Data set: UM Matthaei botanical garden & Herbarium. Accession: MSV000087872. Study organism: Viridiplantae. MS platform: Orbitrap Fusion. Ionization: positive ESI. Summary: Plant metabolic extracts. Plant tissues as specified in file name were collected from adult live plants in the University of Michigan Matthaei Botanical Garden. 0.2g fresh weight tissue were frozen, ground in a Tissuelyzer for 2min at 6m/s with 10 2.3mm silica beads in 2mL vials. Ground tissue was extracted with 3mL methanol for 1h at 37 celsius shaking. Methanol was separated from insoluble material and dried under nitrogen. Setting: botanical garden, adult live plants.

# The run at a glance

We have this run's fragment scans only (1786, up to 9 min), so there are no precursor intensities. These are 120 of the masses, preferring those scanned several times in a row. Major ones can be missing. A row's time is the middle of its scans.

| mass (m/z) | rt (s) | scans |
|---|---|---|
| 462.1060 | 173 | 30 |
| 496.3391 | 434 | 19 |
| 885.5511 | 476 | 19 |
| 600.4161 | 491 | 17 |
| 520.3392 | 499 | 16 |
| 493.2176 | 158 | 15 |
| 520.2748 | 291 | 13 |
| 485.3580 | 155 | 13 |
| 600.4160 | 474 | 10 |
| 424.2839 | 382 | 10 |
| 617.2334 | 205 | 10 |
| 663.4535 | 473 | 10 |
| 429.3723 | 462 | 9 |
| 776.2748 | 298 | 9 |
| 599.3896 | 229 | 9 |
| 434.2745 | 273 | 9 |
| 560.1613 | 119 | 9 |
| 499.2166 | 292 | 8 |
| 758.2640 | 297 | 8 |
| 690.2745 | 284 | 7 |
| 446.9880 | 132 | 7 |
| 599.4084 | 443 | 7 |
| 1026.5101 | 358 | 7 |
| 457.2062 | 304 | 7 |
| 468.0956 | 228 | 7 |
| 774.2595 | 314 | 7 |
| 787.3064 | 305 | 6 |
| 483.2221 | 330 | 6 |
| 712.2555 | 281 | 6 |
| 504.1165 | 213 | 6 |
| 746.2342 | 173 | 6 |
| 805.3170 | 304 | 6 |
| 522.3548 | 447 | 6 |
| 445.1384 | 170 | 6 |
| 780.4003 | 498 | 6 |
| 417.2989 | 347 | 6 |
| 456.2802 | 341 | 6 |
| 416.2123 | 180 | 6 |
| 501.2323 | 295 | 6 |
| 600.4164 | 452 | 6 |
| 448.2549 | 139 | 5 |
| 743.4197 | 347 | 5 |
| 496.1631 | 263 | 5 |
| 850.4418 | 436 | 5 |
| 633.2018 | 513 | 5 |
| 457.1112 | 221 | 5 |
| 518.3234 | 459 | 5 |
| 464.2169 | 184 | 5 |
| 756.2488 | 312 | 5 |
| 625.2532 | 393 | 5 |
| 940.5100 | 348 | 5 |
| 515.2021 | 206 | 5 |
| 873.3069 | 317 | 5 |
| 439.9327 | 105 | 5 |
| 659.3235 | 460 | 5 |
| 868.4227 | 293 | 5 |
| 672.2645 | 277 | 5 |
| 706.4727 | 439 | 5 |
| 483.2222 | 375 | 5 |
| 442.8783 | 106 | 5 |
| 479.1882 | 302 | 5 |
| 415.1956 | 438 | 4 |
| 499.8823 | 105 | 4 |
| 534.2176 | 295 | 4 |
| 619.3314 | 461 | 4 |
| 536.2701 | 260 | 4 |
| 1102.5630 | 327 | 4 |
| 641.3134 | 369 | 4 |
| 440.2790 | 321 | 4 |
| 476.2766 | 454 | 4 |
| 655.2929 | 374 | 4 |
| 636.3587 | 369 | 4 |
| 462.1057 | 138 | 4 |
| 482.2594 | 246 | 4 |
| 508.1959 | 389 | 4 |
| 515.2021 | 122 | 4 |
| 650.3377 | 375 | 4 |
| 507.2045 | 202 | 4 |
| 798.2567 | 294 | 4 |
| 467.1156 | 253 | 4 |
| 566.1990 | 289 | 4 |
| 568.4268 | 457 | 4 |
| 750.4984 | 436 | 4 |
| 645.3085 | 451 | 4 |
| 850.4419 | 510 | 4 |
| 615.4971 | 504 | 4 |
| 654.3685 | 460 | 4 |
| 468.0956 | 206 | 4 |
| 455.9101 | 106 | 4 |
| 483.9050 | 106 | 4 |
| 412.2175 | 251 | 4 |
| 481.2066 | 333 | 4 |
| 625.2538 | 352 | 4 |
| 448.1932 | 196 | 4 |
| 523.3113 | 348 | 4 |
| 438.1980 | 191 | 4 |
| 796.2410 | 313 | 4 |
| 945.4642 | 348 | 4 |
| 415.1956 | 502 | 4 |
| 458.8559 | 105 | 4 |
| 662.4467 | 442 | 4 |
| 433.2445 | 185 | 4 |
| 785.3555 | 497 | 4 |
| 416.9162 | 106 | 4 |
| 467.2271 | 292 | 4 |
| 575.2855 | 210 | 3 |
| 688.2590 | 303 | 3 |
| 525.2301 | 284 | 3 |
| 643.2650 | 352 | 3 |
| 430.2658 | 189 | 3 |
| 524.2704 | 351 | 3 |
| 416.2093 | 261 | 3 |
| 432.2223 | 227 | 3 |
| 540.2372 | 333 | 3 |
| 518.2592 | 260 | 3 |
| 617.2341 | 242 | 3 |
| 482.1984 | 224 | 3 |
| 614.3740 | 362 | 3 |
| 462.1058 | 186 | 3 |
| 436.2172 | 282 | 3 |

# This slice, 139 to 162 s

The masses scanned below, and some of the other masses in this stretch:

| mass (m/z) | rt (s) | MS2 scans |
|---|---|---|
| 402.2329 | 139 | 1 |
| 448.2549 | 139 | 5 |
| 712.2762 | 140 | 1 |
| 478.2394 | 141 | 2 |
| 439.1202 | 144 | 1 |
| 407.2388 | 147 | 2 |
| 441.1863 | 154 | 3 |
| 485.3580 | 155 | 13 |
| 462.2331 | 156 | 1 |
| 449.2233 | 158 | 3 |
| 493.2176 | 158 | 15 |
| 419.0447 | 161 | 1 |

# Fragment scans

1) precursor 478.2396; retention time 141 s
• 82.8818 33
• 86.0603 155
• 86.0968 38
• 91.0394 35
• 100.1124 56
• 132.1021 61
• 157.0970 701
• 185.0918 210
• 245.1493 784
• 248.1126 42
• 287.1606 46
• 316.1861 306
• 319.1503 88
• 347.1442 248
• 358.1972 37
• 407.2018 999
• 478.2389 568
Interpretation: Ion C20H36N3O10+, likely [M+H]+ of C20H35N3O10; structure open. (p = 0.99). Class: Carboxylic acids and derivatives.
Assigned peaks:
- 478.2389 C20H36N3O10+ precursor
- 407.2018 C17H31N2O9+ (C3H5NO lost)
- 347.1442 C14H23N2O8+ (C6H13NO2 lost)
- 319.1503 C13H23N2O7+ (C7H13NO3 lost)
- 316.1861 C14H26N3O5+ (C6H10O5 lost)
- 287.1606 C13H23N2O5+ (C7H13NO5 lost)
- 248.1126 C10H18NO6+
- 245.1493 C11H21N2O4+
- 185.0918 C8H13N2O3+
- 157.0970 C7H13N2O2+
- 132.1021 C6H14NO2+
- 100.1124 C6H14N+
- 86.0603 C4H8NO+

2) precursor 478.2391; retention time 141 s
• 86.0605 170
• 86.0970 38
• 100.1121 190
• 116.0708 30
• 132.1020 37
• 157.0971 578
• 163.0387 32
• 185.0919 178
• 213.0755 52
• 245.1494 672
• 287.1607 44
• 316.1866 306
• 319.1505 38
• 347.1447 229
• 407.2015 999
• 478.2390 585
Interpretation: Ion C20H36N3O10+, likely [M+H]+ of C20H35N3O10; structure open. (p = 0.99). Class: Carboxylic acids and derivatives.
Assigned peaks:
- 478.2390 C20H36N3O10+ precursor
- 407.2015 C17H31N2O9+ (C3H5NO lost)
- 347.1447 C14H23N2O8+ (C6H13NO2 lost)
- 316.1866 C14H26N3O5+ (C6H10O5 lost)
- 287.1607 C13H23N2O5+ (C7H13NO5 lost)
- 245.1494 C11H21N2O4+
- 213.0755 C10H13O5+
- 185.0919 C8H13N2O3+
- 157.0971 C7H13N2O2+
- 100.1121 C6H14N+
- 86.0605 C4H8NO+

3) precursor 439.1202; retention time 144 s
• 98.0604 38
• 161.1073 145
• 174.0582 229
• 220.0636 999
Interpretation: The ion at 220.0636 would be the monomer if this is a proton-bound dimer. By mass alone: 161.1073 C10H13N2+. Ranked ion formulas (unconfirmed): C16H27N2O8S2+, score 0.48.

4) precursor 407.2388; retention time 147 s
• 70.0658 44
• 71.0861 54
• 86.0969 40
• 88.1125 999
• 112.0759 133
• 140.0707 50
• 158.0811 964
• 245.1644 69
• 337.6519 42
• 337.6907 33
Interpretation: Ranked ion formulas (unconfirmed): C18H35N2O8+, score 0.55. Under C18H35N2O8+: fragments: 245.1644 C15H21N2O+, 158.0811 C7H12NO3+, 140.0707 C7H10NO2+, 112.0759 C6H10NO+, 88.1125 C5H14N+, 86.0969 C5H12N+, 71.0861 C5H11+, 70.0658 C4H8N+.

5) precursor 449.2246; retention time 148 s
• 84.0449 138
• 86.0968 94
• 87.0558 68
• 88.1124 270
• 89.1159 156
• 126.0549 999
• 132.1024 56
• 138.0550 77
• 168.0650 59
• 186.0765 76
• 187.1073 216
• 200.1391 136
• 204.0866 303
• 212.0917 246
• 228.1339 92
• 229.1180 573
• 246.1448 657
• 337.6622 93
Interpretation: The ion is C18H33N4O9+. (p = 0.99).
Assigned peaks:
- 246.1448 C10H20N3O4+
- 229.1180 C10H17N2O4+
- 228.1339 C10H18N3O3+
- 212.0917 C10H14NO4+
- 204.0866 C8H14NO5+
- 200.1391 C9H18N3O2+
- 187.1073 C8H15N2O3+
- 186.0765 C8H12NO4+
- 168.0650 C8H10NO3+
- 138.0550 C7H8NO2+
- 132.1024 C6H14NO2+
- 126.0549 C6H8NO2+
- 88.1124 C5H14N+
- 87.0558 C3H7N2O+
- 86.0968 C5H12N+
- 84.0449 C4H6NO+

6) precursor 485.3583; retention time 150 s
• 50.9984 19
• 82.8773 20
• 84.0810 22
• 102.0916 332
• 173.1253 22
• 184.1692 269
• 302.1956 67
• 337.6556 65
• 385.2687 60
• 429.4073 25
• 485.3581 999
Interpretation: Ion C26H49N2O6+, likely [M+H]+ of C26H48N2O6; structure open. (p = 0.97).
Assigned peaks:
- 485.3581 C26H49N2O6+ precursor
- 385.2687 C20H37N2O5+ (C6H12O lost)
- 302.1956 C15H28NO5+ (C11H21NO lost)
- 184.1692 C11H22NO+
- 102.0916 C5H12NO+
- 84.0810 C5H10N+
Ranked candidates for C26H48N2O6 [M+H]+:
- CC1(C)CC(OC(=O)CCC(=O)OC2CC(C)(C)N(CCO)C(C)(C)C2)CC(C)(C)N1CCO, p=49%
- CCON1C(C)(C)CC(OC(=O)CCC(=O)OC2CC(C)(C)N(OCC)C(C)(C)C2)CC1(C)C, p=5%
- not listed, p=46%

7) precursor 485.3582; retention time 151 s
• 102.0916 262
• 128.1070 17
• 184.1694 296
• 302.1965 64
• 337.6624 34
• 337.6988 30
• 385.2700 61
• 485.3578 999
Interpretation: Ion C26H49N2O6+, likely [M+H]+ of C26H48N2O6; structure open. (p = 0.99).
Assigned peaks:
- 485.3578 C26H49N2O6+ precursor
- 385.2700 C20H37N2O5+ (C6H12O lost)
- 302.1965 C15H28NO5+ (C11H21NO lost)
- 184.1694 C11H22NO+
- 128.1070 C7H14NO+
- 102.0916 C5H12NO+
Ranked candidates for C26H48N2O6 [M+H]+:
- CC1(C)CC(OC(=O)CCC(=O)OC2CC(C)(C)N(CCO)C(C)(C)C2)CC(C)(C)N1CCO, p=49%
- CCON1C(C)(C)CC(OC(=O)CCC(=O)OC2CC(C)(C)N(OCC)C(C)(C)C2)CC1(C)C, p=5%
- not listed, p=46%

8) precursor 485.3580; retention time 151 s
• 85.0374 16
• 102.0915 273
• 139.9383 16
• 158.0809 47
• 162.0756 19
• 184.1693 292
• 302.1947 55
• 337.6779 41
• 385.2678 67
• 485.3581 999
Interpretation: Ion C26H49N2O6+, likely [M+H]+ of C26H48N2O6; structure open. (p = 0.97). Class: Piperidines.
Assigned peaks:
- 485.3581 C26H49N2O6+ precursor
- 184.1693 C11H22NO+
- 162.0756 C6H12NO4+
- 158.0809 C7H12NO3+
- 102.0915 C5H12NO+
Ranked candidates for C26H48N2O6 [M+H]+:
- CC1(C)CC(OC(=O)CCC(=O)OC2CC(C)(C)N(CCO)C(C)(C)C2)CC(C)(C)N1CCO, p=49%
- CCON1C(C)(C)CC(OC(=O)CCC(=O)OC2CC(C)(C)N(OCC)C(C)(C)C2)CC1(C)C, p=5%
- not listed, p=46%

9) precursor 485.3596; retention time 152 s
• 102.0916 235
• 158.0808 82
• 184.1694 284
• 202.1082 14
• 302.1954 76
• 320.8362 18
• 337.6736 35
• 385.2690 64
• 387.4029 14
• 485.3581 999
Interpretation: Ion C26H49N2O6+, likely [M+H]+ of C26H48N2O6; structure open. (p = 0.97). Class: Piperidines.
Assigned peaks:
- 485.3581 C26H49N2O6+ precursor
- 385.2690 C20H37N2O5+ (C6H12O lost)
- 302.1954 C15H28NO5+ (C11H21NO lost)
- 202.1082 C9H16NO4+
- 184.1694 C11H22NO+
- 158.0808 C7H12NO3+
- 102.0916 C5H12NO+
Ranked candidates for C26H48N2O6 [M+H]+:
- CC1(C)CC(OC(=O)CCC(=O)OC2CC(C)(C)N(CCO)C(C)(C)C2)CC(C)(C)N1CCO, p=49%
- CCON1C(C)(C)CC(OC(=O)CCC(=O)OC2CC(C)(C)N(OCC)C(C)(C)C2)CC1(C)C, p=5%
- not listed, p=46%

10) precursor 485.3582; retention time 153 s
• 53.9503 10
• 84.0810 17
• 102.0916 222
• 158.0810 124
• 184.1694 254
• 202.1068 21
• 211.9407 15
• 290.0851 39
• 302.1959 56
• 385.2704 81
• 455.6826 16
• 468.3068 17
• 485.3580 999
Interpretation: Ion C26H49N2O6+, likely [M+H]+ of C26H48N2O6; structure open. (p = 0.95).
Assigned peaks:
- 485.3580 C26H49N2O6+ precursor
- 385.2704 C20H37N2O5+ (C6H12O lost)
- 302.1959 C15H28NO5+ (C11H21NO lost)
- 202.1068 C9H16NO4+
- 184.1694 C11H22NO+
- 158.0810 C7H12NO3+
- 102.0916 C5H12NO+
- 84.0810 C5H10N+
Ranked candidates for C26H48N2O6 [M+H]+:
- CC1(C)CC(OC(=O)CCC(=O)OC2CC(C)(C)N(CCO)C(C)(C)C2)CC(C)(C)N1CCO, p=49%
- CCON1C(C)(C)CC(OC(=O)CCC(=O)OC2CC(C)(C)N(OCC)C(C)(C)C2)CC1(C)C, p=5%
- not listed, p=46%

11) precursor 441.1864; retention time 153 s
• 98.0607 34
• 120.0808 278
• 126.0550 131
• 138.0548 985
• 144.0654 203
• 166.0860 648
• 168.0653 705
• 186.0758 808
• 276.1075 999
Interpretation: Ion C20H29N2O9+, likely [M+H]+ of C20H28N2O9; structure open. (p = 1.00).
Assigned peaks:
- 276.1075 C11H18NO7+ (C9H11NO2 lost)
- 186.0758 C8H12NO4+
- 168.0653 C8H10NO3+
- 166.0860 C9H12NO2+
- 144.0654 C6H10NO3+
- 138.0548 C7H8NO2+
- 126.0550 C6H8NO2+
- 120.0808 C8H10N+

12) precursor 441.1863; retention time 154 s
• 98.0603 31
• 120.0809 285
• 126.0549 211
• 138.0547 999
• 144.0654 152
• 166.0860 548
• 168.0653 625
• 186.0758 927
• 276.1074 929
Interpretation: Ion C20H29N2O9+, likely [M+H]+ of C20H28N2O9; structure open. (p = 1.00).
Assigned peaks:
- 276.1074 C11H18NO7+ (C9H11NO2 lost)
- 186.0758 C8H12NO4+
- 168.0653 C8H10NO3+
- 166.0860 C9H12NO2+
- 144.0654 C6H10NO3+
- 138.0547 C7H8NO2+
- 126.0549 C6H8NO2+
- 120.0809 C8H10N+

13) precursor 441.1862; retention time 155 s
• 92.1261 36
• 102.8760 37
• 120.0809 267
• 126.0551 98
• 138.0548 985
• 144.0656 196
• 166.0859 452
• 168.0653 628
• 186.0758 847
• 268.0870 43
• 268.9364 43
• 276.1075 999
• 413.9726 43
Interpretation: Ion C20H29N2O9+, likely [M+H]+ of C20H28N2O9; structure open. (p = 0.99).
Assigned peaks:
- 276.1075 C11H18NO7+ (C9H11NO2 lost)
- 186.0758 C8H12NO4+
- 168.0653 C8H10NO3+
- 166.0859 C9H12NO2+
- 144.0656 C6H10NO3+
- 138.0548 C7H8NO2+
- 126.0551 C6H8NO2+
- 120.0809 C8H10N+

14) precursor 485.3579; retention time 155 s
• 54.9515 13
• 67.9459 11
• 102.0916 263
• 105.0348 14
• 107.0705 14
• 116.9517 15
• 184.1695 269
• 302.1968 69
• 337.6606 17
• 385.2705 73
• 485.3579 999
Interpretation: Ion C26H49N2O6+, likely [M+H]+ of C26H48N2O6; structure open. (p = 0.98).
Assigned peaks:
- 485.3579 C26H49N2O6+ precursor
- 385.2705 C20H37N2O5+ (C6H12O lost)
- 302.1968 C15H28NO5+ (C11H21NO lost)
- 184.1695 C11H22NO+
- 107.0705 C4H11O3+
- 102.0916 C5H12NO+
Ranked candidates for C26H48N2O6 [M+H]+:
- CC1(C)CC(OC(=O)CCC(=O)OC2CC(C)(C)N(CCO)C(C)(C)C2)CC(C)(C)N1CCO, p=49%
- CCON1C(C)(C)CC(OC(=O)CCC(=O)OC2CC(C)(C)N(OCC)C(C)(C)C2)CC1(C)C, p=5%
- not listed, p=46%

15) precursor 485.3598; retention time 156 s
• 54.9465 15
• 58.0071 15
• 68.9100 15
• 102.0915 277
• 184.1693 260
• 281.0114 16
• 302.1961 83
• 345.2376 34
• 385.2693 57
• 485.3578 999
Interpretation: Ion C26H49N2O6+, likely [M+H]+ of C26H48N2O6; structure open. (p = 0.99).
Assigned peaks:
- 485.3578 C26H49N2O6+ precursor
- 385.2693 C20H37N2O5+ (C6H12O lost)
- 345.2376 C17H33N2O5+ (C9H16O lost)
- 302.1961 C15H28NO5+ (C11H21NO lost)
- 184.1693 C11H22NO+
- 102.0915 C5H12NO+
Ranked candidates for C26H48N2O6 [M+H]+:
- CC1(C)CC(OC(=O)CCC(=O)OC2CC(C)(C)N(CCO)C(C)(C)C2)CC(C)(C)N1CCO, p=49%
- CCON1C(C)(C)CC(OC(=O)CCC(=O)OC2CC(C)(C)N(OCC)C(C)(C)C2)CC1(C)C, p=5%
- not listed, p=46%

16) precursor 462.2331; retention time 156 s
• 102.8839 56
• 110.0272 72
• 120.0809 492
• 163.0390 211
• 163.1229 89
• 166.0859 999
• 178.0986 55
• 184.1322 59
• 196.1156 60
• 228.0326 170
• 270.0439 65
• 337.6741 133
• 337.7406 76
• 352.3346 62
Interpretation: Best ion formula, uncertain: C21H36NO10+. This ion alone may not settle the call. (p = 0.73).
Assigned peaks:
- 184.1322 C10H18NO2+
- 166.0859 C9H12NO2+
- 163.0390 C9H7O3+
- 120.0809 C8H10N+

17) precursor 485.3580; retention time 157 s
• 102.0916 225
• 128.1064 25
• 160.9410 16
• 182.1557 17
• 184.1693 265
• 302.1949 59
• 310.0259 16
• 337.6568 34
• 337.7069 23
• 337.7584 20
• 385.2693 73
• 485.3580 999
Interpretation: Ion C26H49N2O6+, likely [M+H]+ of C26H48N2O6; structure open. (p = 0.98).
Assigned peaks:
- 485.3580 C26H49N2O6+ precursor
- 385.2693 C20H37N2O5+ (C6H12O lost)
- 184.1693 C11H22NO+
- 128.1064 C7H14NO+
- 102.0916 C5H12NO+
Ranked candidates for C26H48N2O6 [M+H]+:
- CC1(C)CC(OC(=O)CCC(=O)OC2CC(C)(C)N(CCO)C(C)(C)C2)CC(C)(C)N1CCO, p=49%
- CCON1C(C)(C)CC(OC(=O)CCC(=O)OC2CC(C)(C)N(OCC)C(C)(C)C2)CC1(C)C, p=5%
- not listed, p=46%

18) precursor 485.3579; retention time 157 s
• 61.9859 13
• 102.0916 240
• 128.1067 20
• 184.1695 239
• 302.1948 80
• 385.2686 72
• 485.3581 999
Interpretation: Ion C26H49N2O6+, likely [M+H]+ of C26H48N2O6; structure open. (p = 0.99).
Assigned peaks:
- 485.3581 C26H49N2O6+ precursor
- 385.2686 C20H37N2O5+ (C6H12O lost)
- 184.1695 C11H22NO+
- 128.1067 C7H14NO+
- 102.0916 C5H12NO+
Ranked candidates for C26H48N2O6 [M+H]+:
- CC1(C)CC(OC(=O)CCC(=O)OC2CC(C)(C)N(CCO)C(C)(C)C2)CC(C)(C)N1CCO, p=49%
- CCON1C(C)(C)CC(OC(=O)CCC(=O)OC2CC(C)(C)N(OCC)C(C)(C)C2)CC1(C)C, p=5%
- not listed, p=46%

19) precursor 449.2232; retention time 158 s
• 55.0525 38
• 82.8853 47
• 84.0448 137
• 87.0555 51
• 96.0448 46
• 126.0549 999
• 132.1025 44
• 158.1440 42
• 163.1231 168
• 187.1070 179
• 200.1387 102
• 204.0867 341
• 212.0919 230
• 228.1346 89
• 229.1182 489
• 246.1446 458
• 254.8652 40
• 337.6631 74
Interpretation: The ion is C18H33N4O9+. (p = 0.99).
Assigned peaks:
- 246.1446 C10H20N3O4+
- 229.1182 C10H17N2O4+
- 228.1346 C10H18N3O3+
- 212.0919 C10H14NO4+
- 204.0867 C8H14NO5+
- 200.1387 C9H18N3O2+
- 187.1070 C8H15N2O3+
- 163.1231 C10H15N2+
- 132.1025 C6H14NO2+
- 126.0549 C6H8NO2+
- 96.0448 C5H6NO+
- 87.0555 C3H7N2O+
- 84.0448 C4H6NO+

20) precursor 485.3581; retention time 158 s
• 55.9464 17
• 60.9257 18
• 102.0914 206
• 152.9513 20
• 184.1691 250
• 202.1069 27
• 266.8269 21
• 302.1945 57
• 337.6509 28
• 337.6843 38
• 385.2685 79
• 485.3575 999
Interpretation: Ion C26H49N2O6+, likely [M+H]+ of C26H48N2O6; structure open. (p = 0.97).
Assigned peaks:
- 485.3575 C26H49N2O6+ precursor
- 385.2685 C20H37N2O5+ (C6H12O lost)
- 202.1069 C9H16NO4+
- 184.1691 C11H22NO+
- 102.0914 C5H12NO+
Ranked candidates for C26H48N2O6 [M+H]+:
- CC1(C)CC(OC(=O)CCC(=O)OC2CC(C)(C)N(CCO)C(C)(C)C2)CC(C)(C)N1CCO, p=49%
- CCON1C(C)(C)CC(OC(=O)CCC(=O)OC2CC(C)(C)N(OCC)C(C)(C)C2)CC1(C)C, p=5%
- not listed, p=46%

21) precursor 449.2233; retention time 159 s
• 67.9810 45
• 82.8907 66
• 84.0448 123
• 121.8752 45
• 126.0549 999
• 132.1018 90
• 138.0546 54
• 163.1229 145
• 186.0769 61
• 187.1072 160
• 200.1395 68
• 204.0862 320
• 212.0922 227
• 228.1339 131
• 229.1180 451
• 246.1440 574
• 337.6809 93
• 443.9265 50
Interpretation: The ion is C18H33N4O9+. (p = 0.99).
Assigned peaks:
- 246.1440 C10H20N3O4+
- 229.1180 C10H17N2O4+
- 228.1339 C10H18N3O3+
- 212.0922 C10H14NO4+
- 204.0862 C8H14NO5+
- 200.1395 C9H18N3O2+
- 187.1072 C8H15N2O3+
- 186.0769 C8H12NO4+
- 163.1229 C10H15N2+
- 138.0546 C7H8NO2+
- 132.1018 C6H14NO2+
- 126.0549 C6H8NO2+
- 84.0448 C4H6NO+

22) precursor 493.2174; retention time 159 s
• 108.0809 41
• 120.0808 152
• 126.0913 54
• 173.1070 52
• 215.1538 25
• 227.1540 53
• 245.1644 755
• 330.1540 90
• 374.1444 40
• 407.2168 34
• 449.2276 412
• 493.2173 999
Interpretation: Losses from the precursor: CO2 to 449.2276. Ranked ion formulas (unconfirmed): C24H33N2O9+, score 0.60. Under C24H33N2O9+: fragments: 449.2276 C23H33N2O7+, 407.2168 C21H31N2O6+, 374.1444 C16H24NO9+, 330.1540 C15H24NO7+, 245.1644 C15H21N2O+, 227.1540 C15H19N2+, 173.1070 C11H13N2+, 126.0913 C7H12NO+, 120.0808 C8H10N+, 108.0809 C7H10N+.

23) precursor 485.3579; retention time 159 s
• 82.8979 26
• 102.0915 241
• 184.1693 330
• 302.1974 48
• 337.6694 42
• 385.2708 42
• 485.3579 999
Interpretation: Ion C26H49N2O6+, likely [M+H]+ of C26H48N2O6; structure open. (p = 0.98).
Assigned peaks:
- 485.3579 C26H49N2O6+ precursor
- 385.2708 C20H37N2O5+ (C6H12O lost)
- 184.1693 C11H22NO+
- 102.0915 C5H12NO+
Ranked candidates for C26H48N2O6 [M+H]+:
- CC1(C)CC(OC(=O)CCC(=O)OC2CC(C)(C)N(CCO)C(C)(C)C2)CC(C)(C)N1CCO, p=49%
- CCON1C(C)(C)CC(OC(=O)CCC(=O)OC2CC(C)(C)N(OCC)C(C)(C)C2)CC1(C)C, p=5%
- not listed, p=46%

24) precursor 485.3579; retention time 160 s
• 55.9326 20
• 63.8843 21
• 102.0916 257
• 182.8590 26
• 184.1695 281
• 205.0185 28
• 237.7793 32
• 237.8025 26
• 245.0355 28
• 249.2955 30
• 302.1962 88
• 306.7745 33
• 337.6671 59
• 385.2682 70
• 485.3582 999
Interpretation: Ion C26H49N2O6+, likely [M+H]+ of C26H48N2O6; structure open. (p = 0.95).
Assigned peaks:
- 485.3582 C26H49N2O6+ precursor
- 302.1962 C15H28NO5+ (C11H21NO lost)
- 184.1695 C11H22NO+
- 102.0916 C5H12NO+
Ranked candidates for C26H48N2O6 [M+H]+:
- CC1(C)CC(OC(=O)CCC(=O)OC2CC(C)(C)N(CCO)C(C)(C)C2)CC(C)(C)N1CCO, p=49%
- CCON1C(C)(C)CC(OC(=O)CCC(=O)OC2CC(C)(C)N(OCC)C(C)(C)C2)CC1(C)C, p=5%
- not listed, p=46%

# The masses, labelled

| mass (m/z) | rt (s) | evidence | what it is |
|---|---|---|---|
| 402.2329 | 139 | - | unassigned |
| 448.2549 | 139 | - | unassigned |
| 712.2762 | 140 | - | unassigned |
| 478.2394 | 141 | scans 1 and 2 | probably C20H35N3O10 [M+H]+ |
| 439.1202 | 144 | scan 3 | unassigned |
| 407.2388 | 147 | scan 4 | unassigned |
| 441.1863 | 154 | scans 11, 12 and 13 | probably C20H28N2O9 [M+H]+ |
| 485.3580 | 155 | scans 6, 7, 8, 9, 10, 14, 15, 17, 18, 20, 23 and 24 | probably C26H48N2O6 [M+H]+ |
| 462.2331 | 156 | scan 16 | tentatively C21H36NO10+ |
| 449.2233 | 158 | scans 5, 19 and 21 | C18H33N4O9+ |
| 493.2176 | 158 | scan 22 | unassigned |
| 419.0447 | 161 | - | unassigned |